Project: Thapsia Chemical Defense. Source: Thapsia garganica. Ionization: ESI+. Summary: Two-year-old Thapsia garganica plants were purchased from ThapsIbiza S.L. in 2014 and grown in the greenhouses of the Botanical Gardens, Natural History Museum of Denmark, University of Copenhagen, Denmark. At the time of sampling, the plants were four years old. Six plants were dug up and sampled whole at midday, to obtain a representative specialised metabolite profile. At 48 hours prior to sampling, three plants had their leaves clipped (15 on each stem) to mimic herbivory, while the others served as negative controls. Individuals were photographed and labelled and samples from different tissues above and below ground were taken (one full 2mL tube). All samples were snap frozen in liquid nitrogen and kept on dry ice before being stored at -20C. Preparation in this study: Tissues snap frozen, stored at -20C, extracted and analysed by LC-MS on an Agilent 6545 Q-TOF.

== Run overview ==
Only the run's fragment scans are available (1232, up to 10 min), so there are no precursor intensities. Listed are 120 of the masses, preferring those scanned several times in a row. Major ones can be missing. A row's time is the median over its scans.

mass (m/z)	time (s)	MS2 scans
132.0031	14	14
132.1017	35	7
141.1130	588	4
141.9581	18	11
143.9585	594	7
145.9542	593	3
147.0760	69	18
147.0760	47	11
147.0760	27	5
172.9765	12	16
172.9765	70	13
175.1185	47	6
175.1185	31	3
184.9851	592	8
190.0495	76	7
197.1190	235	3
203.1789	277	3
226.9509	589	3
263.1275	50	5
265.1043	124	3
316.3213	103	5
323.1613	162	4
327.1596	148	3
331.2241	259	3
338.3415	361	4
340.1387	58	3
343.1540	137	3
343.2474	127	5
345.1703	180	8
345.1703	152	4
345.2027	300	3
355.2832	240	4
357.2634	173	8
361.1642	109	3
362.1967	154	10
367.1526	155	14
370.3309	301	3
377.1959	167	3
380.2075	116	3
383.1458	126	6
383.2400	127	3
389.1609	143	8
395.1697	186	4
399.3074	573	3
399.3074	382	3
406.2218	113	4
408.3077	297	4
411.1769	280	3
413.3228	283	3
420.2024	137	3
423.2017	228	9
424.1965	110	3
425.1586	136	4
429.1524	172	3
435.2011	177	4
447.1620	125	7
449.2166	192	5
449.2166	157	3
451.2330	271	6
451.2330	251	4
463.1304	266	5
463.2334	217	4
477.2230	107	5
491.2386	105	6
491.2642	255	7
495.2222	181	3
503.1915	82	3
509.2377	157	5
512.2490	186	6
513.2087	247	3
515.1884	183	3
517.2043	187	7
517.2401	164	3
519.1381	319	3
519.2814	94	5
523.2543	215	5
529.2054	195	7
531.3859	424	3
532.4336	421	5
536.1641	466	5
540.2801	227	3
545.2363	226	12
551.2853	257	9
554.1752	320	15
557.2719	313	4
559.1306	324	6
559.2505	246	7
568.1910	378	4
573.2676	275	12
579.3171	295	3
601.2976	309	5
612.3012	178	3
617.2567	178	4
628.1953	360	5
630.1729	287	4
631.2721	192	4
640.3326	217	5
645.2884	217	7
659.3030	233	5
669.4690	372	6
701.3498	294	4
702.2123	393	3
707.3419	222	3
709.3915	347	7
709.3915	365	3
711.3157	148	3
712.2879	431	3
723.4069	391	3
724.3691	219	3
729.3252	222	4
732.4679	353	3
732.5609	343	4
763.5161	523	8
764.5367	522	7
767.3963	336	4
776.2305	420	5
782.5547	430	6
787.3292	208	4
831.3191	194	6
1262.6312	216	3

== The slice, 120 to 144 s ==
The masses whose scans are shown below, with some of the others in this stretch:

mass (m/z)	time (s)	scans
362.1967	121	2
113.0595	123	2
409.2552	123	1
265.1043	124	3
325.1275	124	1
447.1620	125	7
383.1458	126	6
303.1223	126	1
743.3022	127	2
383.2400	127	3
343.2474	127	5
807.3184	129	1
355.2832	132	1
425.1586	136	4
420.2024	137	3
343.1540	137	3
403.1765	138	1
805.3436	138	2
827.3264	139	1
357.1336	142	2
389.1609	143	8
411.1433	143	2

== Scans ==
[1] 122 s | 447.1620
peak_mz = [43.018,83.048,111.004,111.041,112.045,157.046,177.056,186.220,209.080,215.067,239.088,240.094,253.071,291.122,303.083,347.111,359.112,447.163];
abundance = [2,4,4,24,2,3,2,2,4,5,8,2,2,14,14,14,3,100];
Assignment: Likely formula C21H28O9 ([M+Na]+, ion C21H28NaO9+).
Assigned peaks: m/z 43.018 C2H3O+; m/z 83.048 C5H7O+; m/z 111.004 C3H4NaO3+; m/z 111.041 C4H8NaO2+; m/z 157.046 C5H10NaO4+; m/z 209.080 C11H13O4+; m/z 215.067 C11H12NaO3+; m/z 239.088 C10H16NaO5+; m/z 253.071 C12H13O6+; m/z 291.122 C16H19O5+; m/z 303.083 C14H16NaO6+; m/z 359.112 C19H19O7+; m/z 447.163 C21H28NaO9+ (precursor)
Candidates for C21H28O9 [M+Na]+, with the chance of each: CC=C(C)C(=O)OC(c1cc(OC)c2c(c1)OCO2)C(C)OC(=O)C(C)(O)C(C)O (in silico): 0.16; none of these: 0.84

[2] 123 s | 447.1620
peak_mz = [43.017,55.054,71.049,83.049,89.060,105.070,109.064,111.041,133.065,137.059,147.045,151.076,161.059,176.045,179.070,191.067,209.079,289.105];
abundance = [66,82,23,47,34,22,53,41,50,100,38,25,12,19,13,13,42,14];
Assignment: Likely formula C21H28O9 ([M+Na]+, ion C21H28NaO9+).
Assigned peaks: m/z 43.017 C2H3O+; m/z 55.054 C4H7+; m/z 71.049 C4H7O+; m/z 83.049 C5H7O+; m/z 89.060 C4H9O2+; m/z 105.070 C8H9+; m/z 109.064 C7H9O+; m/z 111.041 C4H8NaO2+; m/z 133.065 C9H9O+; m/z 137.059 C8H9O2+; m/z 147.045 C9H7O2+; m/z 161.059 C10H9O2+; m/z 176.045 C8H9NaO3+•; m/z 179.070 C10H11O3+; m/z 191.067 C9H12NaO3+

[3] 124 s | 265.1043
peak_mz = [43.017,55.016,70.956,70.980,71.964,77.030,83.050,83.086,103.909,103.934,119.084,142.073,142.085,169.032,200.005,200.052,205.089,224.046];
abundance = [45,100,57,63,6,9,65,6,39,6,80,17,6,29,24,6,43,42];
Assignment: Tentative composition C12H18NaO5+. A better scan would help confirm this. Some main peaks are unassigned, so the spectrum may be mixed.

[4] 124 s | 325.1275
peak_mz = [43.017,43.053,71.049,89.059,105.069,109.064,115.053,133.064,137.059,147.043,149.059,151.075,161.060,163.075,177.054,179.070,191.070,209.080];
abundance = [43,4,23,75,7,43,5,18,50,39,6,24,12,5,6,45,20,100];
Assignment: Likely formula C16H20O7 ([M+H]+, ion C16H21O7+).
Assigned peaks: m/z 43.017 C2H3O+; m/z 71.049 C4H7O+; m/z 89.059 C4H9O2+; m/z 105.069 C8H9+; m/z 109.064 C7H9O+; m/z 115.053 C9H7+; m/z 133.064 C9H9O+; m/z 137.059 C8H9O2+; m/z 147.043 C9H7O2+; m/z 149.059 C9H9O2+; m/z 151.075 C9H11O2+; m/z 161.060 C10H9O2+; m/z 163.075 C10H11O2+; m/z 177.054 C10H9O3+; m/z 179.070 C10H11O3+; m/z 191.070 C11H11O3+; m/z 209.080 C11H13O4+
Candidates for C16H20O7 [M+H]+, with the chance of each: COc1cc(C(O)C(C)OC(=O)C2(C)OC2C)cc2c1OCO2 (in silico): 0.13; none of these: 0.87

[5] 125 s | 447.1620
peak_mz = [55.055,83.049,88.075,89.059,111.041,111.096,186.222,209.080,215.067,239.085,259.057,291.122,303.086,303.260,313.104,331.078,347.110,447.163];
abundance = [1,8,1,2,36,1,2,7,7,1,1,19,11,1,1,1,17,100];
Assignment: Likely formula C21H28O9 ([M+Na]+, ion C21H28NaO9+).
Assigned peaks: m/z 83.049 C5H7O+; m/z 89.059 C4H9O2+; m/z 111.041 C4H8NaO2+; m/z 209.080 C11H13O4+; m/z 215.067 C11H12NaO3+; m/z 291.122 C16H19O5+; m/z 303.086 C16H15O6+; m/z 447.163 C21H28NaO9+ (precursor)
Candidates for C21H28O9 [M+Na]+, with the chance of each: CC=C(C)C(=O)OC(c1cc(OC)c2c(c1)OCO2)C(C)OC(=O)C(C)(O)C(C)O (in silico): 0.16; none of these: 0.84

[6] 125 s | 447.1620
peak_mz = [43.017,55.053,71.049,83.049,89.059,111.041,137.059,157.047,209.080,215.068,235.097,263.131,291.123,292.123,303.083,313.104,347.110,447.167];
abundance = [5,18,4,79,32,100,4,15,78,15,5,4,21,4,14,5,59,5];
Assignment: Likely formula C21H28O9 ([M+Na]+, ion C21H28NaO9+).
Assigned peaks: m/z 43.017 C2H3O+; m/z 55.053 C4H7+; m/z 83.049 C5H7O+; m/z 89.059 C4H9O2+; m/z 111.041 C4H8NaO2+; m/z 137.059 C8H9O2+; m/z 157.047 C5H10NaO4+; m/z 209.080 C11H13O4+; m/z 215.068 C11H12NaO3+; m/z 235.097 C13H15O4+; m/z 291.123 C16H19O5+; m/z 303.083 C14H16NaO6+; m/z 313.104 C16H18NaO5+; m/z 447.167 C21H28NaO9+ (precursor)
Candidates for C21H28O9 [M+Na]+, with the chance of each: CC=C(C)C(=O)OC(c1cc(OC)c2c(c1)OCO2)C(C)OC(=O)C(C)(O)C(C)O (in silico): 0.16; none of these: 0.84

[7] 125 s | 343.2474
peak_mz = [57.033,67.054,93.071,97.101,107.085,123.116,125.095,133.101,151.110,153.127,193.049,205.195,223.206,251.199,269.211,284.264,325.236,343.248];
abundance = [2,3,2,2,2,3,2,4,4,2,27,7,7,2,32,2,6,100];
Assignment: Likely formula C19H34O5 ([M+H]+, ion C19H35O5+). A better scan would help confirm this.
Assigned peaks: m/z 57.033 C3H5O+; m/z 67.054 C5H7+; m/z 97.101 C7H13+; m/z 107.085 C8H11+; m/z 123.116 C9H15+; m/z 125.095 C8H13O+; m/z 133.101 C10H13+; m/z 151.110 C10H15O+; m/z 153.127 C10H17O+; m/z 205.195 C15H25+; m/z 223.206 C15H27O+; m/z 251.199 C16H27O2+; m/z 269.211 C16H29O3+; m/z 325.236 C19H33O4+; m/z 343.248 C19H35O5+ (precursor)

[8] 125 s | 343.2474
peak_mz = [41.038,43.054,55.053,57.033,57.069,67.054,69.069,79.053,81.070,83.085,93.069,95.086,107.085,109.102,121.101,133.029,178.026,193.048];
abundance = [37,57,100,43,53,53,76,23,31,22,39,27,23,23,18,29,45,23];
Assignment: Likely formula C19H34O5 ([M+H]+, ion C19H35O5+). A better scan would help confirm this.
Assigned peaks: m/z 41.038 C3H5+; m/z 43.054 C3H7+; m/z 55.053 C4H7+; m/z 57.033 C3H5O+; m/z 57.069 C4H9+; m/z 67.054 C5H7+; m/z 69.069 C5H9+; m/z 79.053 C6H7+; m/z 81.070 C6H9+; m/z 83.085 C6H11+; m/z 93.069 C7H9+; m/z 95.086 C7H11+; m/z 107.085 C8H11+; m/z 109.102 C8H13+; m/z 121.101 C9H13+; m/z 133.029 C8H5O2+

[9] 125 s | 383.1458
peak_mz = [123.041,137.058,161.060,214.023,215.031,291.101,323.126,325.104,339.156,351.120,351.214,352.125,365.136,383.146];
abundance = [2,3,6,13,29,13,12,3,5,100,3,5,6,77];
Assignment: Likely formula C20H24O6 ([M+Na]+, ion C20H24NaO6+).
Assigned peaks: m/z 161.060 C10H9O2+; m/z 214.023 C10H7NaO4+•; m/z 215.031 C10H8NaO4+; m/z 291.101 C19H15O3+; m/z 339.156 C19H24NaO4+; m/z 351.120 C19H20NaO5+; m/z 365.136 C20H22NaO5+; m/z 383.146 C20H24NaO6+ (precursor)

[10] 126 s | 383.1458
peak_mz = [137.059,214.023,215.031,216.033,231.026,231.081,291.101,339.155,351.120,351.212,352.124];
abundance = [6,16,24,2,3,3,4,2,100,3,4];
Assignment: Likely formula C20H24O6 ([M+Na]+, ion C20H24NaO6+).
Assigned peaks: m/z 137.059 C8H9O2+; m/z 214.023 C10H7NaO4+•; m/z 215.031 C10H8NaO4+; m/z 291.101 C19H15O3+; m/z 351.120 C19H20NaO5+

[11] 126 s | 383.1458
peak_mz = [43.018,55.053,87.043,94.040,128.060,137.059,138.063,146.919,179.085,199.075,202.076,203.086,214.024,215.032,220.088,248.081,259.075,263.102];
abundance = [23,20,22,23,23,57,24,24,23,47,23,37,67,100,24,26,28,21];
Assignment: Tentative composition C20H24NaO6+.
Assigned peaks: m/z 43.018 C2H3O+; m/z 55.053 C4H7+; m/z 87.043 C4H7O2+; m/z 94.040 C6H6O+•; m/z 137.059 C8H9O2+; m/z 179.085 C14H11+; m/z 199.075 C13H11O2+; m/z 202.076 C16H10+•; m/z 203.086 C16H11+; m/z 259.075 C18H11O2+; m/z 263.102 C16H16NaO2+

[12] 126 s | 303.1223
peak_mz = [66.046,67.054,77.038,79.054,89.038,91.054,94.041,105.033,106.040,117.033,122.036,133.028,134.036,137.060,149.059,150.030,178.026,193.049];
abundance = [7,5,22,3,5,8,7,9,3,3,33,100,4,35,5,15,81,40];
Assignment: Likely formula C17H18O5 ([M+H]+, ion C17H19O5+). Class: Coumarins and derivatives.
Assigned peaks: m/z 67.054 C5H7+; m/z 77.038 C6H5+; m/z 89.038 C7H5+; m/z 91.054 C7H7+; m/z 105.033 C7H5O+; m/z 122.036 C7H6O2+•; m/z 133.028 C8H5O2+; m/z 137.060 C8H9O2+; m/z 149.059 C9H9O2+; m/z 150.030 C8H6O3+•; m/z 178.026 C9H6O4+•; m/z 193.049 C10H9O4+
Candidates for C17H18O5 [M+H]+, with the chance of each: COc1cc2ccc(=O)oc2cc1OCC=C(C)CCC=O (in silico): 0.15; none of these: 0.85

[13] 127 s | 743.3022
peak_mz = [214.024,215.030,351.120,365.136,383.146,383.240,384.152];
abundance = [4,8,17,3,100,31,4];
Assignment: Comes out with scan 9, and the two masses fit one molecule, C20H24O6, as [M+Na]+ there and [2M+Na]+ here. So this ion is probably C40H48NaO12+.
Assigned peaks: m/z 215.030 C10H8NaO4+

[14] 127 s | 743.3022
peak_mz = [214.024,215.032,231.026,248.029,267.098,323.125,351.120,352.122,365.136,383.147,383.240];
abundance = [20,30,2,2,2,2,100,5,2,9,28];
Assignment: Elutes with scan 9, and the two masses fit one molecule, C20H24O6, as [M+Na]+ there and [2M+Na]+ here. That would make the ion C40H48NaO12+.
Assigned peaks: m/z 214.024 C10H7NaO4+•; m/z 215.032 C10H8NaO4+

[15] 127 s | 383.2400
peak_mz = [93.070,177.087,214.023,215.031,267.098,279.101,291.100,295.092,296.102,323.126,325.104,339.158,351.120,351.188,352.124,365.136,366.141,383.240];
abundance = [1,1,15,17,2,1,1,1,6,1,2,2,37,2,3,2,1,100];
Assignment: Ion formula C19H36NaO6+; adduct and structure open. This ion alone may not settle the call.

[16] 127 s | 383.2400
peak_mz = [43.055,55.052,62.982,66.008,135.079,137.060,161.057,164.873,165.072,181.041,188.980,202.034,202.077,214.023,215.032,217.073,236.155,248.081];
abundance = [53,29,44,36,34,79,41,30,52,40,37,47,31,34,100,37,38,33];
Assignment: Ion formula C19H36NaO6+; adduct and structure open. This ion alone may not settle the call. Some main peaks are unassigned, so the spectrum may be mixed.

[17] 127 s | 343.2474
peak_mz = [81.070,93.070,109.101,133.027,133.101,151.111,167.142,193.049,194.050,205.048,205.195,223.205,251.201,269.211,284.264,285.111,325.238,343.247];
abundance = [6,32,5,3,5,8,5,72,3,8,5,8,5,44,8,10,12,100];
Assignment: Ion formula C19H35O5+; adduct and structure open. A better scan would help confirm this.
Assigned peaks: m/z 81.070 C6H9+; m/z 93.070 C7H9+; m/z 109.101 C8H13+; m/z 133.027 C8H5O2+; m/z 133.101 C10H13+; m/z 151.111 C10H15O+; m/z 167.142 C11H19O+; m/z 205.195 C15H25+; m/z 223.205 C15H27O+; m/z 251.201 C16H27O2+; m/z 269.211 C16H29O3+; m/z 325.238 C19H33O4+; m/z 343.247 C19H35O5+ (precursor)
Candidates for C19H34O5 [M+H]+, with the chance of each: 2-(hydroxymethyl)-1,4-dioxacycloicosane-5,20-dione, O=C1CCCCCCCCCCCCCCC(=O)OC(CO)CO1: 0.25; 16-(oxiran-2-ylmethoxy)-16-oxohexadecanoic acid, O=C(O)CCCCCCCCCCCCCCC(=O)OCC1CO1: 0.04; 2-[4-(oxiran-2-ylmethoxy)-4-oxobutyl]dodecanoic acid, CCCCCCCCCCC(CCCC(=O)OCC1CO1)C(=O)O: 0.04; none of these: 0.67

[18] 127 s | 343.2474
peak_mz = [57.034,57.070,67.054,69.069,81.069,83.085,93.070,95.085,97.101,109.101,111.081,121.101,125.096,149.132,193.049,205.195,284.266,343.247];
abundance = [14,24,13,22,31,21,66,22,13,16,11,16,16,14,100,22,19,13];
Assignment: Likely formula C19H34O5 ([M+H]+, ion C19H35O5+).
Assigned peaks: m/z 57.034 C3H5O+; m/z 57.070 C4H9+; m/z 67.054 C5H7+; m/z 69.069 C5H9+; m/z 81.069 C6H9+; m/z 83.085 C6H11+; m/z 93.070 C7H9+; m/z 95.085 C7H11+; m/z 97.101 C7H13+; m/z 109.101 C8H13+; m/z 111.081 C7H11O+; m/z 121.101 C9H13+; m/z 125.096 C8H13O+; m/z 149.132 C11H17+; m/z 205.195 C15H25+; m/z 343.247 C19H35O5+ (precursor)

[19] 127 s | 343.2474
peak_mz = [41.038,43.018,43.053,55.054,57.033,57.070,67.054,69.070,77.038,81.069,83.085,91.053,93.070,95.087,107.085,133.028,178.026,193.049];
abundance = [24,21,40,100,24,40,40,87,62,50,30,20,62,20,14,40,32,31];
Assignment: Ion formula C19H35O5+; adduct and structure open. This ion alone may not settle the call.
Assigned peaks: m/z 41.038 C3H5+; m/z 43.018 C2H3O+; m/z 43.053 C3H7+; m/z 55.054 C4H7+; m/z 57.033 C3H5O+; m/z 57.070 C4H9+; m/z 67.054 C5H7+; m/z 69.070 C5H9+; m/z 77.038 C6H5+; m/z 81.069 C6H9+; m/z 83.085 C6H11+; m/z 91.053 C7H7+; m/z 93.070 C7H9+; m/z 107.085 C8H11+; m/z 133.028 C8H5O2+

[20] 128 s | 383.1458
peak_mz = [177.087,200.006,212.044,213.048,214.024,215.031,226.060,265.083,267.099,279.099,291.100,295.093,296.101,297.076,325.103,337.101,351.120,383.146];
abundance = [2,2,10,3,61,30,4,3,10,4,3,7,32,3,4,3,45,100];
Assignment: Likely formula C20H24O6 ([M+Na]+, ion C20H24NaO6+). Class: Coumarins and derivatives.
Assigned peaks: m/z 212.044 C11H9NaO3+•; m/z 215.031 C10H8NaO4+; m/z 265.083 C15H14NaO3+; m/z 295.093 C16H16NaO4+; m/z 325.103 C17H18NaO5+; m/z 351.120 C19H20NaO5+; m/z 383.146 C20H24NaO6+ (precursor)

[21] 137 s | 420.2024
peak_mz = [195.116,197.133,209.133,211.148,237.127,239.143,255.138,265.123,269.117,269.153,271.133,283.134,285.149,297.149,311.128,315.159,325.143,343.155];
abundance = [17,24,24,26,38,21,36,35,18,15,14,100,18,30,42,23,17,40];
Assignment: Likely formula C22H26O7 ([M+NH4]+, ion C22H30NO7+).
Assigned peaks: m/z 195.116 C15H15+; m/z 197.133 C15H17+; m/z 209.133 C16H17+; m/z 211.148 C16H19+; m/z 237.127 C17H17O+; m/z 239.143 C17H19O+; m/z 255.138 C17H19O2+; m/z 269.117 C17H17O3+; m/z 269.153 C18H21O2+; m/z 271.133 C17H19O3+; m/z 283.134 C18H19O3+; m/z 285.149 C18H21O3+; m/z 297.149 C19H21O3+; m/z 311.128 C19H19O4+; m/z 315.159 C19H23O4+; m/z 325.143 C20H21O4+; m/z 343.155 C20H23O5+
Candidates for C22H26O7 [M+NH4]+, with the chance of each: C=C1CC23CC1CCC2C12OC(=O)C(C)(C4OC4C1OC(C)=O)C2C3C(=O)OC: 0.08; C=CC1(C)CCC2C(C)(COC(C)=O)C3C=C4C=C(OC)OC(=O)C1C42OC3=O: 0.07; none of these: 0.85

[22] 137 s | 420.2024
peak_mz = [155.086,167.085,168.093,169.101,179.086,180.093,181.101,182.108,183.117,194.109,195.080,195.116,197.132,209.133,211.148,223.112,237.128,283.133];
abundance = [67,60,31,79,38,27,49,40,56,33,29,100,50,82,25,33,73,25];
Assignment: Likely formula C22H26O7 ([M+NH4]+, ion C22H30NO7+).
Assigned peaks: m/z 155.086 C12H11+; m/z 167.085 C13H11+; m/z 168.093 C13H12+•; m/z 169.101 C13H13+; m/z 179.086 C14H11+; m/z 180.093 C14H12+•; m/z 181.101 C14H13+; m/z 182.108 C14H14+•; m/z 183.117 C14H15+; m/z 194.109 C15H14+•; m/z 195.080 C14H11O+; m/z 195.116 C15H15+; m/z 197.132 C15H17+; m/z 209.133 C16H17+; m/z 211.148 C16H19+; m/z 223.112 C16H15O+; m/z 237.128 C17H17O+; m/z 283.133 C18H19O3+
Candidates for C22H26O7 [M+NH4]+, with the chance of each: C=C1CC23CC1CCC2C12OC(=O)C(C)(C4OC4C1OC(C)=O)C2C3C(=O)OC: 0.06; C=C1CC23CC1(OC(C)=O)CCC2C12CCC(=O)C(C)(C(=O)O1)C2C3C(=O)OC: 0.06; none of these: 0.88

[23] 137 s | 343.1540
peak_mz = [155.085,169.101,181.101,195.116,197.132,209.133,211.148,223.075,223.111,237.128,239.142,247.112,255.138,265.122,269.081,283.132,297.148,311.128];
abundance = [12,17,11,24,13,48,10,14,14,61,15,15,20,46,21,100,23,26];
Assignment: Ion formula C20H23O5+; adduct and structure open.
Assigned peaks: m/z 155.085 C12H11+; m/z 169.101 C13H13+; m/z 181.101 C14H13+; m/z 195.116 C15H15+; m/z 197.132 C15H17+; m/z 209.133 C16H17+; m/z 211.148 C16H19+; m/z 223.075 C15H11O2+; m/z 223.111 C16H15O+; m/z 237.128 C17H17O+; m/z 239.142 C17H19O+; m/z 247.112 C18H15O+; m/z 255.138 C17H19O2+; m/z 265.122 C18H17O2+; m/z 269.081 C16H13O4+; m/z 283.132 C18H19O3+; m/z 297.148 C19H21O3+; m/z 311.128 C19H19O4+

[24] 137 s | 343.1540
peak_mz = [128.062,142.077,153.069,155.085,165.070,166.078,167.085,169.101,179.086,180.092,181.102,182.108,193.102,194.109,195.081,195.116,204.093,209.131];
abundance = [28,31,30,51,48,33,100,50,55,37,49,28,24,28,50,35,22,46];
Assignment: Ion formula C20H23O5+; adduct and structure open.
Assigned peaks: m/z 128.062 C10H8+•; m/z 142.077 C11H10+•; m/z 153.069 C12H9+; m/z 155.085 C12H11+; m/z 165.070 C13H9+; m/z 166.078 C13H10+•; m/z 167.085 C13H11+; m/z 169.101 C13H13+; m/z 179.086 C14H11+; m/z 180.092 C14H12+•; m/z 181.102 C14H13+; m/z 182.108 C14H14+•; m/z 193.102 C15H13+; m/z 194.109 C15H14+•; m/z 195.081 C14H11O+; m/z 195.116 C15H15+; m/z 204.093 C16H12+•; m/z 209.131 C16H17+

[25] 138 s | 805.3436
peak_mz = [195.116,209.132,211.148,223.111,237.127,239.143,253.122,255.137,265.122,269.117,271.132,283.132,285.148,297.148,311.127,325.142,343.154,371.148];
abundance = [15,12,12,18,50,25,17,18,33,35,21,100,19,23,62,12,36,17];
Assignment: Elutes with scan 21, and together they fit one molecule, C22H26O7, as [M+NH4]+ there and [2M+H]+ here. That would make the ion C44H53O14+.
Assigned peaks: m/z 195.116 C15H15+; m/z 209.132 C16H17+; m/z 211.148 C16H19+; m/z 223.111 C16H15O+; m/z 237.127 C17H17O+; m/z 239.143 C17H19O+; m/z 253.122 C17H17O2+; m/z 255.137 C17H19O2+; m/z 265.122 C18H17O2+; m/z 269.117 C17H17O3+; m/z 271.132 C17H19O3+; m/z 283.132 C18H19O3+; m/z 285.148 C18H21O3+; m/z 297.148 C19H21O3+; m/z 311.127 C19H19O4+; m/z 325.142 C20H21O4+; m/z 343.154 C20H23O5+; m/z 371.148 C21H23O6+

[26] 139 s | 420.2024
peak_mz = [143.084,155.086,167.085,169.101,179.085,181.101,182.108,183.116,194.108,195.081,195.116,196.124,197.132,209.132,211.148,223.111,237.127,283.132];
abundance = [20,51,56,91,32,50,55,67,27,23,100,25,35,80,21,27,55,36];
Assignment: Likely formula C22H26O7 ([M+NH4]+, ion C22H30NO7+).
Assigned peaks: m/z 143.084 C11H11+; m/z 155.086 C12H11+; m/z 167.085 C13H11+; m/z 169.101 C13H13+; m/z 179.085 C14H11+; m/z 181.101 C14H13+; m/z 182.108 C14H14+•; m/z 183.116 C14H15+; m/z 194.108 C15H14+•; m/z 195.081 C14H11O+; m/z 195.116 C15H15+; m/z 196.124 C15H16+•; m/z 197.132 C15H17+; m/z 209.132 C16H17+; m/z 211.148 C16H19+; m/z 223.111 C16H15O+; m/z 237.127 C17H17O+; m/z 283.132 C18H19O3+
Candidates for C22H26O7 [M+NH4]+, with the chance of each: C=C1CC23CC1CCC2C12OC(=O)C(C)(C4OC4C1OC(C)=O)C2C3C(=O)OC: 0.06; C=C1CC23CC1(OC(C)=O)CCC2C12CCC(=O)C(C)(C(=O)O1)C2C3C(=O)OC: 0.06; none of these: 0.88

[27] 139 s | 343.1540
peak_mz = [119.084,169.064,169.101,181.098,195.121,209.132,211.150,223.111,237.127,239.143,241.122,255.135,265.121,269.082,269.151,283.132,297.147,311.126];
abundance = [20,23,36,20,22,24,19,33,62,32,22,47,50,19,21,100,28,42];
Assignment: Ion formula C20H23O5+; adduct and structure open. May be an in-source fragment.
Assigned peaks: m/z 169.064 C12H9O+; m/z 169.101 C13H13+; m/z 209.132 C16H17+; m/z 223.111 C16H15O+; m/z 237.127 C17H17O+; m/z 239.143 C17H19O+; m/z 241.122 C16H17O2+; m/z 265.121 C18H17O2+; m/z 269.082 C16H13O4+; m/z 269.151 C18H21O2+; m/z 283.132 C18H19O3+; m/z 297.147 C19H21O3+; m/z 311.126 C19H19O4+

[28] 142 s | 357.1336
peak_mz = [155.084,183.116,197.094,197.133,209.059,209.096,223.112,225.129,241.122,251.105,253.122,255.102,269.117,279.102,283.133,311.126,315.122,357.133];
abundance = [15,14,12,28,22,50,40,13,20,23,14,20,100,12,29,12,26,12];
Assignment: Ion formula C20H21O6+; adduct and structure open.
Assigned peaks: m/z 155.084 C12H11+; m/z 183.116 C14H15+; m/z 197.094 C14H13O+; m/z 197.133 C15H17+; m/z 209.059 C14H9O2+; m/z 209.096 C15H13O+; m/z 223.112 C16H15O+; m/z 241.122 C16H17O2+; m/z 251.105 C17H15O2+; m/z 253.122 C17H17O2+; m/z 255.102 C16H15O3+; m/z 269.117 C17H17O3+; m/z 279.102 C18H15O3+; m/z 283.133 C18H19O3+; m/z 311.126 C19H19O4+; m/z 315.122 C18H19O5+; m/z 357.133 C20H21O6+ (precursor)

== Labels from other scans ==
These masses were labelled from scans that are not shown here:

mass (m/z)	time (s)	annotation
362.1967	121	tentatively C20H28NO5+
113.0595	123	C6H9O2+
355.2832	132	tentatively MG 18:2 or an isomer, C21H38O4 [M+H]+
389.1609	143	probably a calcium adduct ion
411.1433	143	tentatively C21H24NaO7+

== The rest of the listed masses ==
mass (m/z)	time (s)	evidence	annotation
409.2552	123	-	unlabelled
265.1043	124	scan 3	tentatively C12H18NaO5+ (the spectrum may be mixed)
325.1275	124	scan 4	probably C16H20O7 [M+H]+
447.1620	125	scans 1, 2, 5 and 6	probably C21H28O9 [M+Na]+
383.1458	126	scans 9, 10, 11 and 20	probably C20H24O6 [M+Na]+
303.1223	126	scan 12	probably C17H18O5 [M+H]+
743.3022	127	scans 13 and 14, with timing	probably [2M+Na]+ of the molecule that gives 383.1458 (C20H24O6)
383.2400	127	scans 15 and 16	probably C19H36NaO6+
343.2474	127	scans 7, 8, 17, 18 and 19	probably C19H34O5 [M+H]+
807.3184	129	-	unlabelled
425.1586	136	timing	probably [M+Na]+ of the molecule that gives 420.2024 (C22H26O7)
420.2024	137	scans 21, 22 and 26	probably C22H26O7 [M+NH4]+
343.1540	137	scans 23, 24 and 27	C20H23O5+
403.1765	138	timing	probably [M+H]+ of the molecule that gives 420.2024 (C22H26O7)
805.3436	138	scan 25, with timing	probably [2M+H]+ of the molecule that gives 420.2024 (C22H26O7)
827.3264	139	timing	probably [2M+Na]+ of the molecule that gives 420.2024 (C22H26O7)
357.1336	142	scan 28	C20H21O6+

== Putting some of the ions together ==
- At 126 s, 2 masses probably come from one molecule, C20H24O6: 383.1458 [M+Na]+ and 743.3022 [2M+Na]+.
- At 137 s, 5 masses probably come from one molecule, C22H26O7: 420.2024 [M+NH4]+, 403.1765 [M+H]+, 425.1586 [M+Na]+, 805.3436 [2M+H]+ and 827.3264 [2M+Na]+.